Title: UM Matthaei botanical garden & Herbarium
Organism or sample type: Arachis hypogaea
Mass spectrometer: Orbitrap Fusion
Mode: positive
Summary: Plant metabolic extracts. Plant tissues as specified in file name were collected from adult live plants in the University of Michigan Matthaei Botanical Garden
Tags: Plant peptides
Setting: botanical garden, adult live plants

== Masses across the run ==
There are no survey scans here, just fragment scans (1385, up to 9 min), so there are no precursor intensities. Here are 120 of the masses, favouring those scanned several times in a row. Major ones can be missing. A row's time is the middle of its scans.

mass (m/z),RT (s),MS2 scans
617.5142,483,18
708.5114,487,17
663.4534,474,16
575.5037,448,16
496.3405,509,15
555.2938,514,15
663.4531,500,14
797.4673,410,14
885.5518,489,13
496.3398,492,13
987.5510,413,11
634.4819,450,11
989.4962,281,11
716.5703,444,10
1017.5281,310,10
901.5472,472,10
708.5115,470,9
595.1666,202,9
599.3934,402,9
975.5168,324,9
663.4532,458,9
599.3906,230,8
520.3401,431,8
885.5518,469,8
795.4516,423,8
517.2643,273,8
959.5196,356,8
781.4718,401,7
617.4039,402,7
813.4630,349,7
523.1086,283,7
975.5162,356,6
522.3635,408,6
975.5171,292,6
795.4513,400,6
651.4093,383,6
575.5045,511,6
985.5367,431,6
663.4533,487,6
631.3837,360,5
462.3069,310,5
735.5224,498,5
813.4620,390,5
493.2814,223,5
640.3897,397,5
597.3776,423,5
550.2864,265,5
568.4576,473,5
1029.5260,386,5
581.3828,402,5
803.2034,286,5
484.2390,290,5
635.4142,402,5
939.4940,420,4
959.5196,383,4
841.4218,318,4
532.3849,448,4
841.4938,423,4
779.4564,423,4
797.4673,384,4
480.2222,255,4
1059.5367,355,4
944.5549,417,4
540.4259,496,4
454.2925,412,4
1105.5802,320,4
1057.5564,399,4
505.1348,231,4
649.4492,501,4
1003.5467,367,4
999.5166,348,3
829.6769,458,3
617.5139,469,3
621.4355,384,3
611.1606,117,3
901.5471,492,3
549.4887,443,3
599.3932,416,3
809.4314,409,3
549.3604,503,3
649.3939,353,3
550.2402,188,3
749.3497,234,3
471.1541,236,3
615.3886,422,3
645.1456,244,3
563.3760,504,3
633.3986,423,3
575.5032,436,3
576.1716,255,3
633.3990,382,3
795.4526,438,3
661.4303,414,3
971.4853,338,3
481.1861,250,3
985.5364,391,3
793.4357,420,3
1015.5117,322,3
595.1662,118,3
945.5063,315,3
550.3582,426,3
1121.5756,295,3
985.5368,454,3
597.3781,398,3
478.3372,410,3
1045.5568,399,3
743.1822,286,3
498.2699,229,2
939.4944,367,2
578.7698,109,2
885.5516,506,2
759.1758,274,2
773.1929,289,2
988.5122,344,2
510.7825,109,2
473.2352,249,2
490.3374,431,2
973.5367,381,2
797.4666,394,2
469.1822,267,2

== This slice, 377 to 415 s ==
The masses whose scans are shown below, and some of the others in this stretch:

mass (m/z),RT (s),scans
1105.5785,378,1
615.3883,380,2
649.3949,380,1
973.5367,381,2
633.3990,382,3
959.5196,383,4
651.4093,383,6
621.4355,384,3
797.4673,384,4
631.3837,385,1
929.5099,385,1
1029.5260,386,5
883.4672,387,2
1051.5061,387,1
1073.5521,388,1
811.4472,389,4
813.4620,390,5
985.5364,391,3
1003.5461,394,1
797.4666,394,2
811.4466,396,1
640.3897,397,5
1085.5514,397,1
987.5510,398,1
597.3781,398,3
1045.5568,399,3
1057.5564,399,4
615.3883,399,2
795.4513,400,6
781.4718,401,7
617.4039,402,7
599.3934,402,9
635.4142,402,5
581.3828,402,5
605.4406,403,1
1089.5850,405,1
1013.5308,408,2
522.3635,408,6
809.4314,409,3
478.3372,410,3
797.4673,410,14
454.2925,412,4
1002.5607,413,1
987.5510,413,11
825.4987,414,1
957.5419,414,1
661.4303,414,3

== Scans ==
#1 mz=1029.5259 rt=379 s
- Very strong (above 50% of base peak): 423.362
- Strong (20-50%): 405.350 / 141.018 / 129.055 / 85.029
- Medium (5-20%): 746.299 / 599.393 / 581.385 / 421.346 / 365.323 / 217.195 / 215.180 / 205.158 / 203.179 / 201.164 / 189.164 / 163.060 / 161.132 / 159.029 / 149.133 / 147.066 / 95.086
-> [M+H]+ of C51H80O21; probably Pisumsaponin I, CC1OC(OC2C(OC3C(OC4CCC5(C)C(CCC6(C)C5CC=C5C7CC(C)(C)CC(OC(=O)CC(=O)O)C7(C)CCC56C)C4(C)CO)OC(C(=O)O)C(O)C3O)OC(CO)C(O)C2O)C(O)C(O)C1O or a near isomer.
Ranked candidates for C51H80O21 [M+H]+:
- Pisumsaponin I, CC1OC(OC2C(OC3C(OC4CCC5(C)C(CCC6(C)C5CC=C5C7CC(C)(C)CC(OC(=O)CC(=O)O)C7(C)CCC56C)C4(C)CO)OC(C(=O)O)C(O)C3O)OC(CO)C(O)C2O)C(O)C(O)C1O 0.08
- 3-(4'O-Malonyl)Rha(1-2)Gal(1-2)GluA-Soyasaponenol B( NMR), CC1OC(OC2C(OC3C(OC4CCC5(C)C(CCC6(C)C5CC=C5C7CC(C)(C)CC(O)C7(C)CCC56C)C4(C)CO)OC(C(=O)O)C(O)C3O)OC(CO)C(O)C2O)C(O)C(O)C1OC(=O)CC(=O)O 0.06
- something else 0.86
Fragment ions:
- 85.029 C4H5O2+
- 95.086 C7H11+
- 129.055 C6H9O3+
- 141.018 C6H5O4+
- 147.066 C6H11O4+
- 149.133 C11H17+
- 159.029 C6H7O5+
- 161.132 C12H17+
- 163.060 C6H11O5+
- 201.164 C15H21+
- 203.179 C15H23+
- 205.158 C14H21O+
- 215.180 C16H23+
- 217.195 C16H25+
- 421.346 C30H45O+
- 423.362 C30H47O+
- 581.385 C36H53O6+
- 599.393 C36H55O7+
- 746.299 C34H50O18+•

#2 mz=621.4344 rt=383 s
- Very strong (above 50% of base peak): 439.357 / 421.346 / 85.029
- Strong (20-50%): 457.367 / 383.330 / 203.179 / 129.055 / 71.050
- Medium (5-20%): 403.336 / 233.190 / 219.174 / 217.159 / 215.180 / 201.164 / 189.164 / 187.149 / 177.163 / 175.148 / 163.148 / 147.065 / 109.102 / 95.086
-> C36H61O8+; most likely C36H60O8 as [M+H]+. No structure assigned.
Fragment ions:
- 71.050 C4H7O+
- 85.029 C4H5O2+
- 95.086 C7H11+
- 109.102 C8H13+
- 129.055 C6H9O3+
- 147.065 C6H11O4+
- 163.148 C12H19+
- 175.148 C13H19+
- 177.163 C13H21+
- 187.149 C14H19+
- 201.164 C15H21+
- 203.179 C15H23+
- 215.180 C16H23+
- 217.159 C15H21O+
- 219.174 C15H23O+
- 233.190 C16H25O+
- 383.330 C27H43O+
- 439.357 C30H47O2+
- 457.367 C30H49O3+

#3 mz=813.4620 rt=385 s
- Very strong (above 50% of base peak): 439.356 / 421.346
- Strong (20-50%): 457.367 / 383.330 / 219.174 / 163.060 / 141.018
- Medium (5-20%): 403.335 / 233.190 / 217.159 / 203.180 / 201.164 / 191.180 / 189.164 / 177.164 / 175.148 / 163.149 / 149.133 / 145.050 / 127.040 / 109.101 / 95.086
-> Tentatively Kudzusaponin SA1, CC1(C)CC2C3=CCC4C5(C)CCC(OC6OC(C(=O)O)C(O)C(O)C6OC6OC(CO)C(O)C(O)C6O)C(C)(CO)C5CCC4(C)C3(C)CCC2(C)C(O)C1O or a related isomer (C42H68O15, [M+H]+).
Ranked candidates for C42H68O15 [M+H]+:
- Kudzusaponin SA1, CC1(C)CC2C3=CCC4C5(C)CCC(OC6OC(C(=O)O)C(O)C(O)C6OC6OC(CO)C(O)C(O)C6O)C(C)(CO)C5CCC4(C)C3(C)CCC2(C)C(O)C1O 0.16
- something else 0.84
Fragment ions:
- 95.086 C7H11+
- 109.101 C8H13+
- 127.040 C6H7O3+
- 141.018 C6H5O4+
- 145.050 C6H9O4+
- 149.133 C11H17+
- 163.060 C6H11O5+
- 163.149 C12H19+
- 175.148 C13H19+
- 177.164 C13H21+
- 191.180 C14H23+
- 201.164 C15H21+
- 203.180 C15H23+
- 217.159 C15H21O+
- 219.174 C15H23O+
- 233.190 C16H25O+
- 383.330 C27H43O+
- 403.335 C30H43+
- 421.346 C30H45O+
- 439.356 C30H47O2+
- 457.367 C30H49O3+

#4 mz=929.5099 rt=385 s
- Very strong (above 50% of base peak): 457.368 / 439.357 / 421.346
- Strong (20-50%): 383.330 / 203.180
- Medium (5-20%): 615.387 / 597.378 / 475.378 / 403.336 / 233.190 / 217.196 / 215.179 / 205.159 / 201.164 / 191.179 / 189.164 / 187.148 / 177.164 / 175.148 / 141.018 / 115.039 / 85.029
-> C47H77O18+; most likely C47H76O18 as [M+H]+. No structure assigned. Likely class: Prenol lipids.
Ranked candidates for C47H76O18 [M+H]+:
- CC1OC(OC2C(OC3C(OC4CCC5(C)C(CCC6(C)C5CC=C5C7CC(C)(CO)CC(O)C7(C)CCC56C)C4(C)CO)OC(C(=O)O)C(O)C3O)OCC(O)C2O)C(O)C(O)C1O 0.28
- CC1OC(OC2C(OC3C(OC4CCC5(C)C(CCC6(C)C5CC=C5C7CC(C)(C)C(O)C(O)C7(C)CCC56C)C4(C)CO)OC(C(=O)O)C(O)C3O)OCC(O)C2O)C(O)C(O)C1O 0.03
- something else 0.69
Fragment ions:
- 85.029 C4H5O2+
- 115.039 C5H7O3+
- 141.018 C6H5O4+
- 175.148 C13H19+
- 177.164 C13H21+
- 187.148 C14H19+
- 191.179 C14H23+
- 201.164 C15H21+
- 203.180 C15H23+
- 205.159 C14H21O+
- 215.179 C16H23+
- 217.196 C16H25+
- 233.190 C16H25O+
- 383.330 C27H43O+
- 403.336 C30H43+
- 421.346 C30H45O+
- 439.357 C30H47O2+
- 457.368 C30H49O3+
- 475.378 C30H51O4+
- 597.378 C36H53O7+
- 615.387 C36H55O8+

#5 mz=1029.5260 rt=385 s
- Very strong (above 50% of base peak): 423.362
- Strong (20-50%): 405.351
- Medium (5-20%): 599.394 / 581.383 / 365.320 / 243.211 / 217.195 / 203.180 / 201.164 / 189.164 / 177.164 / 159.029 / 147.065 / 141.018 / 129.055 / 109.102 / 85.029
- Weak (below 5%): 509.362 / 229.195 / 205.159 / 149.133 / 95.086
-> [M+H]+ of C51H80O21; probably Pisumsaponin I, CC1OC(OC2C(OC3C(OC4CCC5(C)C(CCC6(C)C5CC=C5C7CC(C)(C)CC(OC(=O)CC(=O)O)C7(C)CCC56C)C4(C)CO)OC(C(=O)O)C(O)C3O)OC(CO)C(O)C2O)C(O)C(O)C1O or a near isomer.
Ranked candidates for C51H80O21 [M+H]+:
- Pisumsaponin I, CC1OC(OC2C(OC3C(OC4CCC5(C)C(CCC6(C)C5CC=C5C7CC(C)(C)CC(OC(=O)CC(=O)O)C7(C)CCC56C)C4(C)CO)OC(C(=O)O)C(O)C3O)OC(CO)C(O)C2O)C(O)C(O)C1O 0.08
- 3-(4'O-Malonyl)Rha(1-2)Gal(1-2)GluA-Soyasaponenol B( NMR), CC1OC(OC2C(OC3C(OC4CCC5(C)C(CCC6(C)C5CC=C5C7CC(C)(C)CC(O)C7(C)CCC56C)C4(C)CO)OC(C(=O)O)C(O)C3O)OC(CO)C(O)C2O)C(O)C(O)C1OC(=O)CC(=O)O 0.06
- something else 0.86
Fragment ions:
- 85.029 C4H5O2+
- 95.086 C7H11+
- 109.102 C8H13+
- 129.055 C6H9O3+
- 141.018 C6H5O4+
- 147.065 C6H11O4+
- 149.133 C11H17+
- 159.029 C6H7O5+
- 177.164 C13H21+
- 201.164 C15H21+
- 203.180 C15H23+
- 205.159 C14H21O+
- 217.195 C16H25+
- 229.195 C17H25+
- 243.211 C18H27+
- 365.320 C27H41+
- 405.351 C30H45+
- 423.362 C30H47O+
- 509.362 C33H49O4+
- 581.383 C36H53O6+
- 599.394 C36H55O7+

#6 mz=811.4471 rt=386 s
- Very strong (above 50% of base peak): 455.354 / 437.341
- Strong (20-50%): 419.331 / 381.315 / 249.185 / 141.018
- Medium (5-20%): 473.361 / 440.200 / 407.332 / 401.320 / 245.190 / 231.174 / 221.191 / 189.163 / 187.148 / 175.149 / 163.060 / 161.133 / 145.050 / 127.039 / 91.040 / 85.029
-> C42H67O15+; most likely C42H66O15 as [M+H]+. No structure assigned.
Fragment ions:
- 85.029 C4H5O2+
- 91.040 C3H7O3+
- 127.039 C6H7O3+
- 141.018 C6H5O4+
- 145.050 C6H9O4+
- 161.133 C12H17+
- 163.060 C6H11O5+
- 175.149 C13H19+
- 187.148 C14H19+
- 221.191 C15H25O+
- 231.174 C16H23O+
- 245.190 C17H25O+
- 249.185 C16H25O2+
- 381.315 C27H41O+
- 401.320 C30H41+
- 407.332 C29H43O+
- 419.331 C30H43O+
- 437.341 C30H45O2+
- 455.354 C30H47O3+
- 473.361 C30H49O4+

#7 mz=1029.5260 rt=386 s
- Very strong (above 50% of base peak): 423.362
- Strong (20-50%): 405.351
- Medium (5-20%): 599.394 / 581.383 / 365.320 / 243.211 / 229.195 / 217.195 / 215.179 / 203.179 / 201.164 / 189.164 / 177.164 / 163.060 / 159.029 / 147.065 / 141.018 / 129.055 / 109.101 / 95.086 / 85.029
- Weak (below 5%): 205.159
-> [M+H]+ of C51H80O21; probably Pisumsaponin I, CC1OC(OC2C(OC3C(OC4CCC5(C)C(CCC6(C)C5CC=C5C7CC(C)(C)CC(OC(=O)CC(=O)O)C7(C)CCC56C)C4(C)CO)OC(C(=O)O)C(O)C3O)OC(CO)C(O)C2O)C(O)C(O)C1O or a near isomer.
Ranked candidates for C51H80O21 [M+H]+:
- Pisumsaponin I, CC1OC(OC2C(OC3C(OC4CCC5(C)C(CCC6(C)C5CC=C5C7CC(C)(C)CC(OC(=O)CC(=O)O)C7(C)CCC56C)C4(C)CO)OC(C(=O)O)C(O)C3O)OC(CO)C(O)C2O)C(O)C(O)C1O 0.08
- 3-(4'O-Malonyl)Rha(1-2)Gal(1-2)GluA-Soyasaponenol B( NMR), CC1OC(OC2C(OC3C(OC4CCC5(C)C(CCC6(C)C5CC=C5C7CC(C)(C)CC(O)C7(C)CCC56C)C4(C)CO)OC(C(=O)O)C(O)C3O)OC(CO)C(O)C2O)C(O)C(O)C1OC(=O)CC(=O)O 0.06
- something else 0.86
Fragment ions:
- 85.029 C4H5O2+
- 95.086 C7H11+
- 109.101 C8H13+
- 129.055 C6H9O3+
- 141.018 C6H5O4+
- 147.065 C6H11O4+
- 159.029 C6H7O5+
- 163.060 C6H11O5+
- 177.164 C13H21+
- 201.164 C15H21+
- 203.179 C15H23+
- 205.159 C14H21O+
- 215.179 C16H23+
- 217.195 C16H25+
- 229.195 C17H25+
- 243.211 C18H27+
- 365.320 C27H41+
- 405.351 C30H45+
- 423.362 C30H47O+
- 581.383 C36H53O6+
- 599.394 C36H55O7+

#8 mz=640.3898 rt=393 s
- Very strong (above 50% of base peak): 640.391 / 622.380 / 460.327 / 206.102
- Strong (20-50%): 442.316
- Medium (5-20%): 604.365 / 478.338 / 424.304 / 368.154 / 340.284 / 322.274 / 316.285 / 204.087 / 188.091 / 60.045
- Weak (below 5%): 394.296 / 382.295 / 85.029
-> C30H58NO13+; most likely C30H57NO13 as [M+H]+. No structure assigned.
Ranked candidates for C30H57NO13 [M+H]+:
- CCCCCCCCCCCCC(O)C=CC(O)C(N)C(O)C1OC(CO)C(OC2OC(CO)C(O)C(O)C2O)C(O)C1O 0.08
- CCCCCCCCCCCCCC=CC(O)C(N)C(O)C1(CO)OC(OC2C(CO)OC(O)C(O)C2O)C(O)C(O)C1O 0.06
- something else 0.86
Fragment ions:
- 60.045 C2H6NO+
- 85.029 C4H5O2+
- 188.091 C8H14NO4+
- 204.087 C8H14NO5+
- 206.102 C8H16NO5+
- 316.285 C18H38NO3+
- 322.274 C20H36NO2+
- 340.284 C20H38NO3+
- 368.154 C14H26NO10+
- 382.295 C22H40NO4+
- 442.316 C24H44NO6+
- 460.327 C24H46NO7+
- 478.338 C24H48NO8+
- 622.380 C30H56NO12+ (loss of H2O)
- 640.391 C30H58NO13+ precursor

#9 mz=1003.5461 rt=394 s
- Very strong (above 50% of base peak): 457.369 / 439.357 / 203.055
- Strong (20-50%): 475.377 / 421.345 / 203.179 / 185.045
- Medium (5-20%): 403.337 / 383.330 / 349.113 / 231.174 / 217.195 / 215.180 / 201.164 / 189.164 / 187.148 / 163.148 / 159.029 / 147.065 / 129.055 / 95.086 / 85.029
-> C50H83O20+; most likely C50H82O20 as [M+H]+. No structure assigned.
Fragment ions:
- 85.029 C4H5O2+
- 95.086 C7H11+
- 129.055 C6H9O3+
- 147.065 C6H11O4+
- 159.029 C6H7O5+
- 163.148 C12H19+
- 185.045 C8H9O5+
- 187.148 C14H19+
- 201.164 C15H21+
- 203.055 C8H11O6+
- 203.179 C15H23+
- 215.180 C16H23+
- 217.195 C16H25+
- 231.174 C16H23O+
- 349.113 C14H21O10+
- 383.330 C27H43O+
- 403.337 C30H43+
- 421.345 C30H45O+
- 439.357 C30H47O2+
- 457.369 C30H49O3+
- 475.377 C30H51O4+

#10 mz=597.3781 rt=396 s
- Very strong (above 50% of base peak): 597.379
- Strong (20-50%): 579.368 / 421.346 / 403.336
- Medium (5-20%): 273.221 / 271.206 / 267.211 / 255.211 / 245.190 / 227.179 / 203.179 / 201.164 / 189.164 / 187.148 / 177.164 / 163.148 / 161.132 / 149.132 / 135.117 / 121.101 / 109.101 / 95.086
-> The ion is C36H53O7+.
Fragment ions:
- 95.086 C7H11+
- 109.101 C8H13+
- 121.101 C9H13+
- 135.117 C10H15+
- 149.132 C11H17+
- 161.132 C12H17+
- 163.148 C12H19+
- 177.164 C13H21+
- 187.148 C14H19+
- 201.164 C15H21+
- 203.179 C15H23+
- 227.179 C17H23+
- 245.190 C17H25O+
- 255.211 C19H27+
- 267.211 C20H27+
- 271.206 C19H27O+
- 273.221 C19H29O+
- 403.336 C30H43+
- 421.346 C30H45O+
- 579.368 C36H51O6+ (loss of H2O)
- 597.379 C36H53O7+ precursor

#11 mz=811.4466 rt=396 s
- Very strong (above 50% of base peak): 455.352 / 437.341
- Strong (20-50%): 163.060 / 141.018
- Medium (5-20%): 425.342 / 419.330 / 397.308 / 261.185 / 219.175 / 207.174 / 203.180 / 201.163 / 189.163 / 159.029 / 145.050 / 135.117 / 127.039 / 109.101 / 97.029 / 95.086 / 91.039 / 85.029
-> C42H67O15+; most likely C42H66O15 as [M+H]+. No structure assigned.
Ranked candidates for C42H66O15 [M+H]+:
- Azukisaponin III, CC1(C(=O)O)CCC2(C)CCC3(C)C(=CCC4C5(C)CCC(OC6OC(C(=O)O)C(O)C(O)C6OC6OC(CO)C(O)C(O)C6O)C(C)(CO)C5CCC43C)C2C1 0.12
- something else 0.88
Fragment ions:
- 85.029 C4H5O2+
- 91.039 C3H7O3+
- 95.086 C7H11+
- 97.029 C5H5O2+
- 109.101 C8H13+
- 127.039 C6H7O3+
- 135.117 C10H15+
- 141.018 C6H5O4+
- 145.050 C6H9O4+
- 159.029 C6H7O5+
- 163.060 C6H11O5+
- 201.163 C15H21+
- 203.180 C15H23+
- 207.174 C14H23O+
- 219.175 C15H23O+
- 261.185 C17H25O2+
- 419.330 C30H43O+
- 425.342 C29H45O2+
- 437.341 C30H45O2+
- 455.352 C30H47O3+

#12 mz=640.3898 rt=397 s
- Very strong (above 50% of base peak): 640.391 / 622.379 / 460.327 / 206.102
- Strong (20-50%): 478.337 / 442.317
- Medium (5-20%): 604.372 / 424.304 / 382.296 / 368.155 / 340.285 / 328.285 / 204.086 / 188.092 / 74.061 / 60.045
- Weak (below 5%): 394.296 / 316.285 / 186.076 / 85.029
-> The ion is C30H58NO13+.
Fragment ions:
- 60.045 C2H6NO+
- 74.061 C3H8NO+
- 85.029 C4H5O2+
- 186.076 C8H12NO4+
- 188.092 C8H14NO4+
- 204.086 C8H14NO5+
- 206.102 C8H16NO5+
- 316.285 C18H38NO3+
- 328.285 C19H38NO3+
- 340.285 C20H38NO3+
- 368.155 C14H26NO10+
- 382.296 C22H40NO4+
- 442.317 C24H44NO6+
- 460.327 C24H46NO7+
- 478.337 C24H48NO8+
- 604.372 C30H54NO11+ (loss of 2 H2O)
- 622.379 C30H56NO12+ (loss of H2O)
- 640.391 C30H58NO13+ precursor

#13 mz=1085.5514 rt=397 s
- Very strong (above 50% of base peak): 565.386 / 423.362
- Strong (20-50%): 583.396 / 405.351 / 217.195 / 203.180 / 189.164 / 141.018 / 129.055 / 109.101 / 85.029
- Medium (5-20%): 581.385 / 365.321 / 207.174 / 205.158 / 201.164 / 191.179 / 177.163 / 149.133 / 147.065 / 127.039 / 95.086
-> C54H85O22+; most likely C54H84O22 as [M+H]+. No structure assigned.
Fragment ions:
- 85.029 C4H5O2+
- 95.086 C7H11+
- 109.101 C8H13+
- 127.039 C6H7O3+
- 129.055 C6H9O3+
- 141.018 C6H5O4+
- 147.065 C6H11O4+
- 149.133 C11H17+
- 177.163 C13H21+
- 191.179 C14H23+
- 201.164 C15H21+
- 203.180 C15H23+
- 205.158 C14H21O+
- 207.174 C14H23O+
- 217.195 C16H25+
- 365.321 C27H41+
- 405.351 C30H45+
- 423.362 C30H47O+

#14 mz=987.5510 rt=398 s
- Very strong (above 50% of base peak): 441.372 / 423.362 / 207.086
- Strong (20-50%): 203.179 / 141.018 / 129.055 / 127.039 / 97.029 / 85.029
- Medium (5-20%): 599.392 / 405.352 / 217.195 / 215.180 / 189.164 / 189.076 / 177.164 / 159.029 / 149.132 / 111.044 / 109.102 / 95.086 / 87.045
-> C50H83O19+; most likely C50H82O19 as [M+H]+. No structure assigned.
Fragment ions:
- 85.029 C4H5O2+
- 87.045 C4H7O2+
- 95.086 C7H11+
- 97.029 C5H5O2+
- 109.102 C8H13+
- 111.044 C6H7O2+
- 127.039 C6H7O3+
- 129.055 C6H9O3+
- 141.018 C6H5O4+
- 149.132 C11H17+
- 159.029 C6H7O5+
- 177.164 C13H21+
- 189.076 C8H13O5+
- 203.179 C15H23+
- 207.086 C8H15O6+
- 215.180 C16H23+
- 217.195 C16H25+
- 405.352 C30H45+
- 423.362 C30H47O+
- 441.372 C30H49O2+

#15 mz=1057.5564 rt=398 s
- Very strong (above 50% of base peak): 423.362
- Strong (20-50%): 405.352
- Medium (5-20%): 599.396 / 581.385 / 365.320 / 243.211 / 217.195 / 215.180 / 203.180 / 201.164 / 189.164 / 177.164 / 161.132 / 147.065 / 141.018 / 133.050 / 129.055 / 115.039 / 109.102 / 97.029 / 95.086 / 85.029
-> The ion is C53H85O21+.
Fragment ions:
- 85.029 C4H5O2+
- 95.086 C7H11+
- 97.029 C5H5O2+
- 109.102 C8H13+
- 115.039 C5H7O3+
- 129.055 C6H9O3+
- 133.050 C5H9O4+
- 141.018 C6H5O4+
- 147.065 C6H11O4+
- 161.132 C12H17+
- 177.164 C13H21+
- 201.164 C15H21+
- 203.180 C15H23+
- 215.180 C16H23+
- 217.195 C16H25+
- 243.211 C18H27+
- 365.320 C27H41+
- 405.352 C30H45+
- 423.362 C30H47O+
- 599.396 C36H55O7+

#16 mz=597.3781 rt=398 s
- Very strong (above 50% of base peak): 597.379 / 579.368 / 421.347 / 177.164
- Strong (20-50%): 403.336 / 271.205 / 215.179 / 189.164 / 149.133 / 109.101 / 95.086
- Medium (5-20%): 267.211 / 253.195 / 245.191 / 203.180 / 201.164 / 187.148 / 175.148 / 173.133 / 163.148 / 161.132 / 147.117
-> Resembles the [M+H]+ spectrum of a known compound (CC(=O)OCC1(C)C(OC(C)=O)CCC2(C)CC3CCC4=C(CC(=O)C5C4(C)CCC(OC(C)=O)C5(C)C)CC3(C)CC21, m/z 599.3942); the precursor differs by -H2. Formula C36H52O7, [M+H]+. Reads as two fewer hydrogens (one more ring or double bond). The link is tentative.
Fragment ions:
- 95.086 C7H11+
- 109.101 C8H13+
- 147.117 C11H15+
- 149.133 C11H17+
- 161.132 C12H17+
- 163.148 C12H19+
- 173.133 C13H17+
- 175.148 C13H19+
- 177.164 C13H21+
- 187.148 C14H19+
- 201.164 C15H21+
- 203.180 C15H23+
- 215.179 C16H23+
- 245.191 C17H25O+
- 253.195 C19H25+
- 403.336 C30H43+
- 421.347 C30H45O+
- 579.368 C36H51O6+ (loss of H2O)
- 597.379 C36H53O7+ precursor

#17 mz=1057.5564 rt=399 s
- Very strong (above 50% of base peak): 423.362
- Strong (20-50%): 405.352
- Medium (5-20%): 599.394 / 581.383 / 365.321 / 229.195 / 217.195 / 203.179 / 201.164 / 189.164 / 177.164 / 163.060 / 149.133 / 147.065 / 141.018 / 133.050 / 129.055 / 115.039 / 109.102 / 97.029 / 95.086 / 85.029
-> The ion is C53H85O21+.
Fragment ions:
- 85.029 C4H5O2+
- 95.086 C7H11+
- 97.029 C5H5O2+
- 109.102 C8H13+
- 115.039 C5H7O3+
- 129.055 C6H9O3+
- 133.050 C5H9O4+
- 141.018 C6H5O4+
- 147.065 C6H11O4+
- 149.133 C11H17+
- 163.060 C6H11O5+
- 177.164 C13H21+
- 201.164 C15H21+
- 203.179 C15H23+
- 217.195 C16H25+
- 229.195 C17H25+
- 365.321 C27H41+
- 405.352 C30H45+
- 423.362 C30H47O+
- 599.394 C36H55O7+

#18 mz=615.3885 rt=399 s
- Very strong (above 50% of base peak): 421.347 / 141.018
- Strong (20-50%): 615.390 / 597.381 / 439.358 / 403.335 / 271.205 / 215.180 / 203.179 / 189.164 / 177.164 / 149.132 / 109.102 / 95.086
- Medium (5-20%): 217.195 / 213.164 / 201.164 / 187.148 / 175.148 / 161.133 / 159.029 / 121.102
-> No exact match. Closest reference: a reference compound, CC(=O)OCC1(C)C(OC(C)=O)CCC2(C)CC3CCC4=C(CC(=O)C5C4(C)CCC(OC(C)=O)C5(C)C)CC3(C)CC21 ([M+H]+ 599.3942), shifted by +15.9949 (+O). Likely C36H54O8, observed as [M+H]+. Most simply an extra oxygen (hydroxylated or oxidized form), position undetermined. The scaffold is a hypothesis.
Fragment ions:
- 95.086 C7H11+
- 109.102 C8H13+
- 121.102 C9H13+
- 141.018 C6H5O4+
- 149.132 C11H17+
- 161.133 C12H17+
- 175.148 C13H19+
- 177.164 C13H21+
- 187.148 C14H19+
- 201.164 C15H21+
- 203.179 C15H23+
- 213.164 C16H21+
- 215.180 C16H23+
- 217.195 C16H25+
- 271.205 C19H27O+
- 421.347 C30H45O+
- 439.358 C30H47O2+
- 597.381 C36H53O7+ (loss of H2O)
- 615.390 C36H55O8+ precursor

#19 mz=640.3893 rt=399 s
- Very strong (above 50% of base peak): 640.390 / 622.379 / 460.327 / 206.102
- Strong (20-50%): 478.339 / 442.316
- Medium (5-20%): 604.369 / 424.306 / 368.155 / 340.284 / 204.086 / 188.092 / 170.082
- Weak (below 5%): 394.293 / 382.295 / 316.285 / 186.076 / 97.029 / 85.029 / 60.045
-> The ion is C30H58NO13+.
Fragment ions:
- 60.045 C2H6NO+
- 85.029 C4H5O2+
- 97.029 C5H5O2+
- 170.082 C8H12NO3+
- 186.076 C8H12NO4+
- 188.092 C8H14NO4+
- 204.086 C8H14NO5+
- 206.102 C8H16NO5+
- 316.285 C18H38NO3+
- 340.284 C20H38NO3+
- 368.155 C14H26NO10+
- 382.295 C22H40NO4+
- 442.316 C24H44NO6+
- 460.327 C24H46NO7+
- 478.339 C24H48NO8+
- 604.369 C30H54NO11+ (loss of 2 H2O)
- 622.379 C30H56NO12+ (loss of H2O)
- 640.390 C30H58NO13+ precursor

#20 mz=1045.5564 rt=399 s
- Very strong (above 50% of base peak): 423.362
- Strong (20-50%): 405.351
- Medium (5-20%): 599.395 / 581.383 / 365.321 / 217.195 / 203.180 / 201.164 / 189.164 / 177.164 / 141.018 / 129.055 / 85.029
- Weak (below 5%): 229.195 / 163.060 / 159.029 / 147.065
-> C52H85O21+; most likely C52H84O21 as [M+H]+. No structure assigned.
Fragment ions:
- 85.029 C4H5O2+
- 129.055 C6H9O3+
- 141.018 C6H5O4+
- 147.065 C6H11O4+
- 159.029 C6H7O5+
- 163.060 C6H11O5+
- 177.164 C13H21+
- 201.164 C15H21+
- 203.180 C15H23+
- 217.195 C16H25+
- 229.195 C17H25+
- 365.321 C27H41+
- 405.351 C30H45+
- 423.362 C30H47O+
- 581.383 C36H53O6+
- 599.395 C36H55O7+

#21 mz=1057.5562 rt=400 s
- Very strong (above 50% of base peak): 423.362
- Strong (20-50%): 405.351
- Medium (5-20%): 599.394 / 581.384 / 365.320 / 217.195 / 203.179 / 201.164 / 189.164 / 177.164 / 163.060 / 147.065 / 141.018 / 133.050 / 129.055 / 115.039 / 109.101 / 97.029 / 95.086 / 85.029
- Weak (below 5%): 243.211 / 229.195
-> The ion is C53H85O21+.
Fragment ions:
- 85.029 C4H5O2+
- 95.086 C7H11+
- 97.029 C5H5O2+
- 109.101 C8H13+
- 115.039 C5H7O3+
- 129.055 C6H9O3+
- 133.050 C5H9O4+
- 141.018 C6H5O4+
- 147.065 C6H11O4+
- 163.060 C6H11O5+
- 177.164 C13H21+
- 201.164 C15H21+
- 203.179 C15H23+
- 217.195 C16H25+
- 229.195 C17H25+
- 243.211 C18H27+
- 365.320 C27H41+
- 405.351 C30H45+
- 423.362 C30H47O+
- 599.394 C36H55O7+

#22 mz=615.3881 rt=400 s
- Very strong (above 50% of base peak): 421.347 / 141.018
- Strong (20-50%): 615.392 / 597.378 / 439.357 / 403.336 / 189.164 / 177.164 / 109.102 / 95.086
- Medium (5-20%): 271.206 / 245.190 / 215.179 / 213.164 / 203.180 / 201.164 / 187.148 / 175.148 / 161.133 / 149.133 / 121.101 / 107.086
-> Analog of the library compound (CC(=O)OCC1(C)C(OC(C)=O)CCC2(C)CC3CCC4=C(CC(=O)C5C4(C)CCC(OC(C)=O)C5(C)C)CC3(C)CC21); mass difference +15.9949, +O. That gives C36H54O8 ([M+H]+). The scaffold is a hypothesis.
Fragment ions:
- 95.086 C7H11+
- 107.086 C8H11+
- 109.102 C8H13+
- 121.101 C9H13+
- 141.018 C6H5O4+
- 149.133 C11H17+
- 161.133 C12H17+
- 175.148 C13H19+
- 177.164 C13H21+
- 187.148 C14H19+
- 201.164 C15H21+
- 203.180 C15H23+
- 213.164 C16H21+
- 215.179 C16H23+
- 245.190 C17H25O+
- 271.206 C19H27O+
- 421.347 C30H45O+
- 439.357 C30H47O2+
- 597.378 C36H53O7+ (loss of H2O)
- 615.392 C36H55O8+ precursor

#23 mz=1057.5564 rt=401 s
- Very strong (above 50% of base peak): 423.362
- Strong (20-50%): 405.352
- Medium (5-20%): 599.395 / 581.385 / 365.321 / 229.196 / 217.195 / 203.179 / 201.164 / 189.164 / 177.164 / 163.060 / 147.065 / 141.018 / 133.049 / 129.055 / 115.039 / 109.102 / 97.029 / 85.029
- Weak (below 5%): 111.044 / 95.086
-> The ion is C53H85O21+.
Fragment ions:
- 85.029 C4H5O2+
- 95.086 C7H11+
- 97.029 C5H5O2+
- 109.102 C8H13+
- 111.044 C6H7O2+
- 115.039 C5H7O3+
- 129.055 C6H9O3+
- 133.049 C5H9O4+
- 141.018 C6H5O4+
- 147.065 C6H11O4+
- 163.060 C6H11O5+
- 177.164 C13H21+
- 201.164 C15H21+
- 203.179 C15H23+
- 217.195 C16H25+
- 229.196 C17H25+
- 365.321 C27H41+
- 405.352 C30H45+
- 423.362 C30H47O+
- 599.395 C36H55O7+

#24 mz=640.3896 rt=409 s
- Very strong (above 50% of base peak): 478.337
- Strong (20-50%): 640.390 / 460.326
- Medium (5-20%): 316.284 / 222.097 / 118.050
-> C30H58NO13+; most likely C30H57NO13 as [M+H]+. No structure assigned. This scan alone may not settle the call.
Ranked candidates for C30H57NO13 [M+H]+:
- CCCCCCCCCCCCC(O)C=CC(O)C(N)C(O)C1OC(CO)C(OC2OC(CO)C(O)C(O)C2O)C(O)C1O 0.07
- CCCCCCCCCCCCCC=CC(O)C(N)C(O)C1(CO)OC(OC2C(CO)OC(O)C(O)C2O)C(O)C(O)C1O 0.05
- something else 0.88
Fragment ions:
- 118.050 C4H8NO3+
- 222.097 C8H16NO6+
- 316.284 C18H38NO3+
- 460.326 C24H46NO7+
- 478.337 C24H48NO8+
- 640.390 C30H58NO13+ precursor

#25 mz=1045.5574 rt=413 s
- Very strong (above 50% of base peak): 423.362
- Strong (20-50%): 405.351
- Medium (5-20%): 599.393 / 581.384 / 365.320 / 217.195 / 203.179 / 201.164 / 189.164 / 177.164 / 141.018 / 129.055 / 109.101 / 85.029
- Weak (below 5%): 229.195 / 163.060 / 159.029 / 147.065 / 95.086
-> C52H85O21+; most likely C52H84O21 as [M+H]+. No structure assigned.
Fragment ions:
- 85.029 C4H5O2+
- 95.086 C7H11+
- 109.101 C8H13+
- 129.055 C6H9O3+
- 141.018 C6H5O4+
- 147.065 C6H11O4+
- 159.029 C6H7O5+
- 163.060 C6H11O5+
- 177.164 C13H21+
- 201.164 C15H21+
- 203.179 C15H23+
- 217.195 C16H25+
- 229.195 C17H25+
- 365.320 C27H41+
- 405.351 C30H45+
- 423.362 C30H47O+
- 581.384 C36H53O6+
- 599.393 C36H55O7+

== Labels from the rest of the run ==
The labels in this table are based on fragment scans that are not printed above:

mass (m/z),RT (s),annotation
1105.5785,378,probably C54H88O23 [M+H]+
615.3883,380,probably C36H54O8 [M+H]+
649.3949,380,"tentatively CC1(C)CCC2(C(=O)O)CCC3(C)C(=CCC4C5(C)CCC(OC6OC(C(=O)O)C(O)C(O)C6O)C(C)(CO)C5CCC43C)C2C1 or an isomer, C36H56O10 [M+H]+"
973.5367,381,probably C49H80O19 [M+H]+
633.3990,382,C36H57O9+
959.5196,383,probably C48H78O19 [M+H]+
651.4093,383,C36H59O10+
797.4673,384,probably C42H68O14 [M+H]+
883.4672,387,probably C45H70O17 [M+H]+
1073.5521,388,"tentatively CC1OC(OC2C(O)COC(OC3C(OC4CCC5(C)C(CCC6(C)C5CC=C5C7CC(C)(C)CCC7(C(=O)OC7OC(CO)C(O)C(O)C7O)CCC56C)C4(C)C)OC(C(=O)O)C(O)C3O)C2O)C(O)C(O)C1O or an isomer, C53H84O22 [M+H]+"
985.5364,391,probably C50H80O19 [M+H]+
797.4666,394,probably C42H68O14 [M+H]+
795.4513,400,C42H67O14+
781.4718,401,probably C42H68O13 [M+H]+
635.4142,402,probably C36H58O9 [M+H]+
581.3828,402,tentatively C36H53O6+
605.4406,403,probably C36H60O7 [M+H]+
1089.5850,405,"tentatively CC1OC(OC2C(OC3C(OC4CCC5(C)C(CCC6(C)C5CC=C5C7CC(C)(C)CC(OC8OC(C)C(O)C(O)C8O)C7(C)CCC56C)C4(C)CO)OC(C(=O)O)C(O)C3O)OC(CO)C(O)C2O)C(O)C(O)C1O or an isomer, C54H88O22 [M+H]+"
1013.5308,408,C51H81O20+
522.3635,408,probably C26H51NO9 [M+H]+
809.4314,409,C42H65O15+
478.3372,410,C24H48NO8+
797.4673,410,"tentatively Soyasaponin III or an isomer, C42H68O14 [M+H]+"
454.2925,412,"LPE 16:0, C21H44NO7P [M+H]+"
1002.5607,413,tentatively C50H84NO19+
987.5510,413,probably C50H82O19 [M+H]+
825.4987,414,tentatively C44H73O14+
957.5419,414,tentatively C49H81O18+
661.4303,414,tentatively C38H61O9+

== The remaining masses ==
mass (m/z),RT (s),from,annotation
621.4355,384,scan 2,probably C36H60O8 [M+H]+
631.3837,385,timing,probably [M+H-H2O]+ of the molecule that gives 649.3949 (C36H56O10)
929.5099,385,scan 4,probably C47H76O18 [M+H]+
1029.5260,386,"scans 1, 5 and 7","likely Pisumsaponin I or an isomer, C51H80O21 [M+H]+"
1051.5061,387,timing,probably [M+Na]+ of the molecule that gives 1029.5260 (likely Pisumsaponin I or an isomer)
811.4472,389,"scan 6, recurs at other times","probably C42H66O15 [M+H]+ (perhaps background, or a peak's tail)"
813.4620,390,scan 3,"tentatively Kudzusaponin SA1 or an isomer, C42H68O15 [M+H]+"
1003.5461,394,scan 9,probably C50H82O20 [M+H]+
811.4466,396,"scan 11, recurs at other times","probably C42H66O15 [M+H]+ (perhaps background, or a peak's tail)"
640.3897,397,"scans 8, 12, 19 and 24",probably C30H57NO13 [M+H]+
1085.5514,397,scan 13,probably C54H84O22 [M+H]+
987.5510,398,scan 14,probably C50H82O19 [M+H]+
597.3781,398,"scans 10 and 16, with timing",probably [M+H-H2O]+ of the molecule that gives 615.3883 (C36H54O8)
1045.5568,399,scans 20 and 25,probably C52H84O21 [M+H]+
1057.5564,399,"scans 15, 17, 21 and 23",C53H85O21+
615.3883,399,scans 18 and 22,probably C36H54O8 [M+H]+
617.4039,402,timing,probably [M+H-H2O]+ of the molecule that gives 635.4142 (C36H58O9)
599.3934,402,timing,probably [M+H-2H2O]+ of the molecule that gives 635.4142 (C36H58O9)

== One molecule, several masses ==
- At 380 s, 2 masses probably come from one molecule, tentatively CC1(C)CCC2(C(=O)O)CCC3(C)C(=CCC4C5(C)CCC(OC6OC(C(=O)O)C(O)C(O)C6O)C(C)(CO)C5CCC43C)C2C1 or an isomer (C36H56O10): 649.3949 [M+H]+ and 631.3837 [M+H-H2O]+.
- At 386 s, 2 masses probably come from one molecule, likely Pisumsaponin I or an isomer (C51H80O21): 1029.5260 [M+H]+ and 1051.5061 [M+Na]+.
- At 399 s, 2 masses probably come from one molecule, C36H54O8: 615.3883 [M+H]+ and 597.3781 [M+H-H2O]+.
- At 402 s, 3 masses probably come from one molecule, C36H58O9: 635.4142 [M+H]+, 617.4039 [M+H-H2O]+ and 599.3934 [M+H-2H2O]+.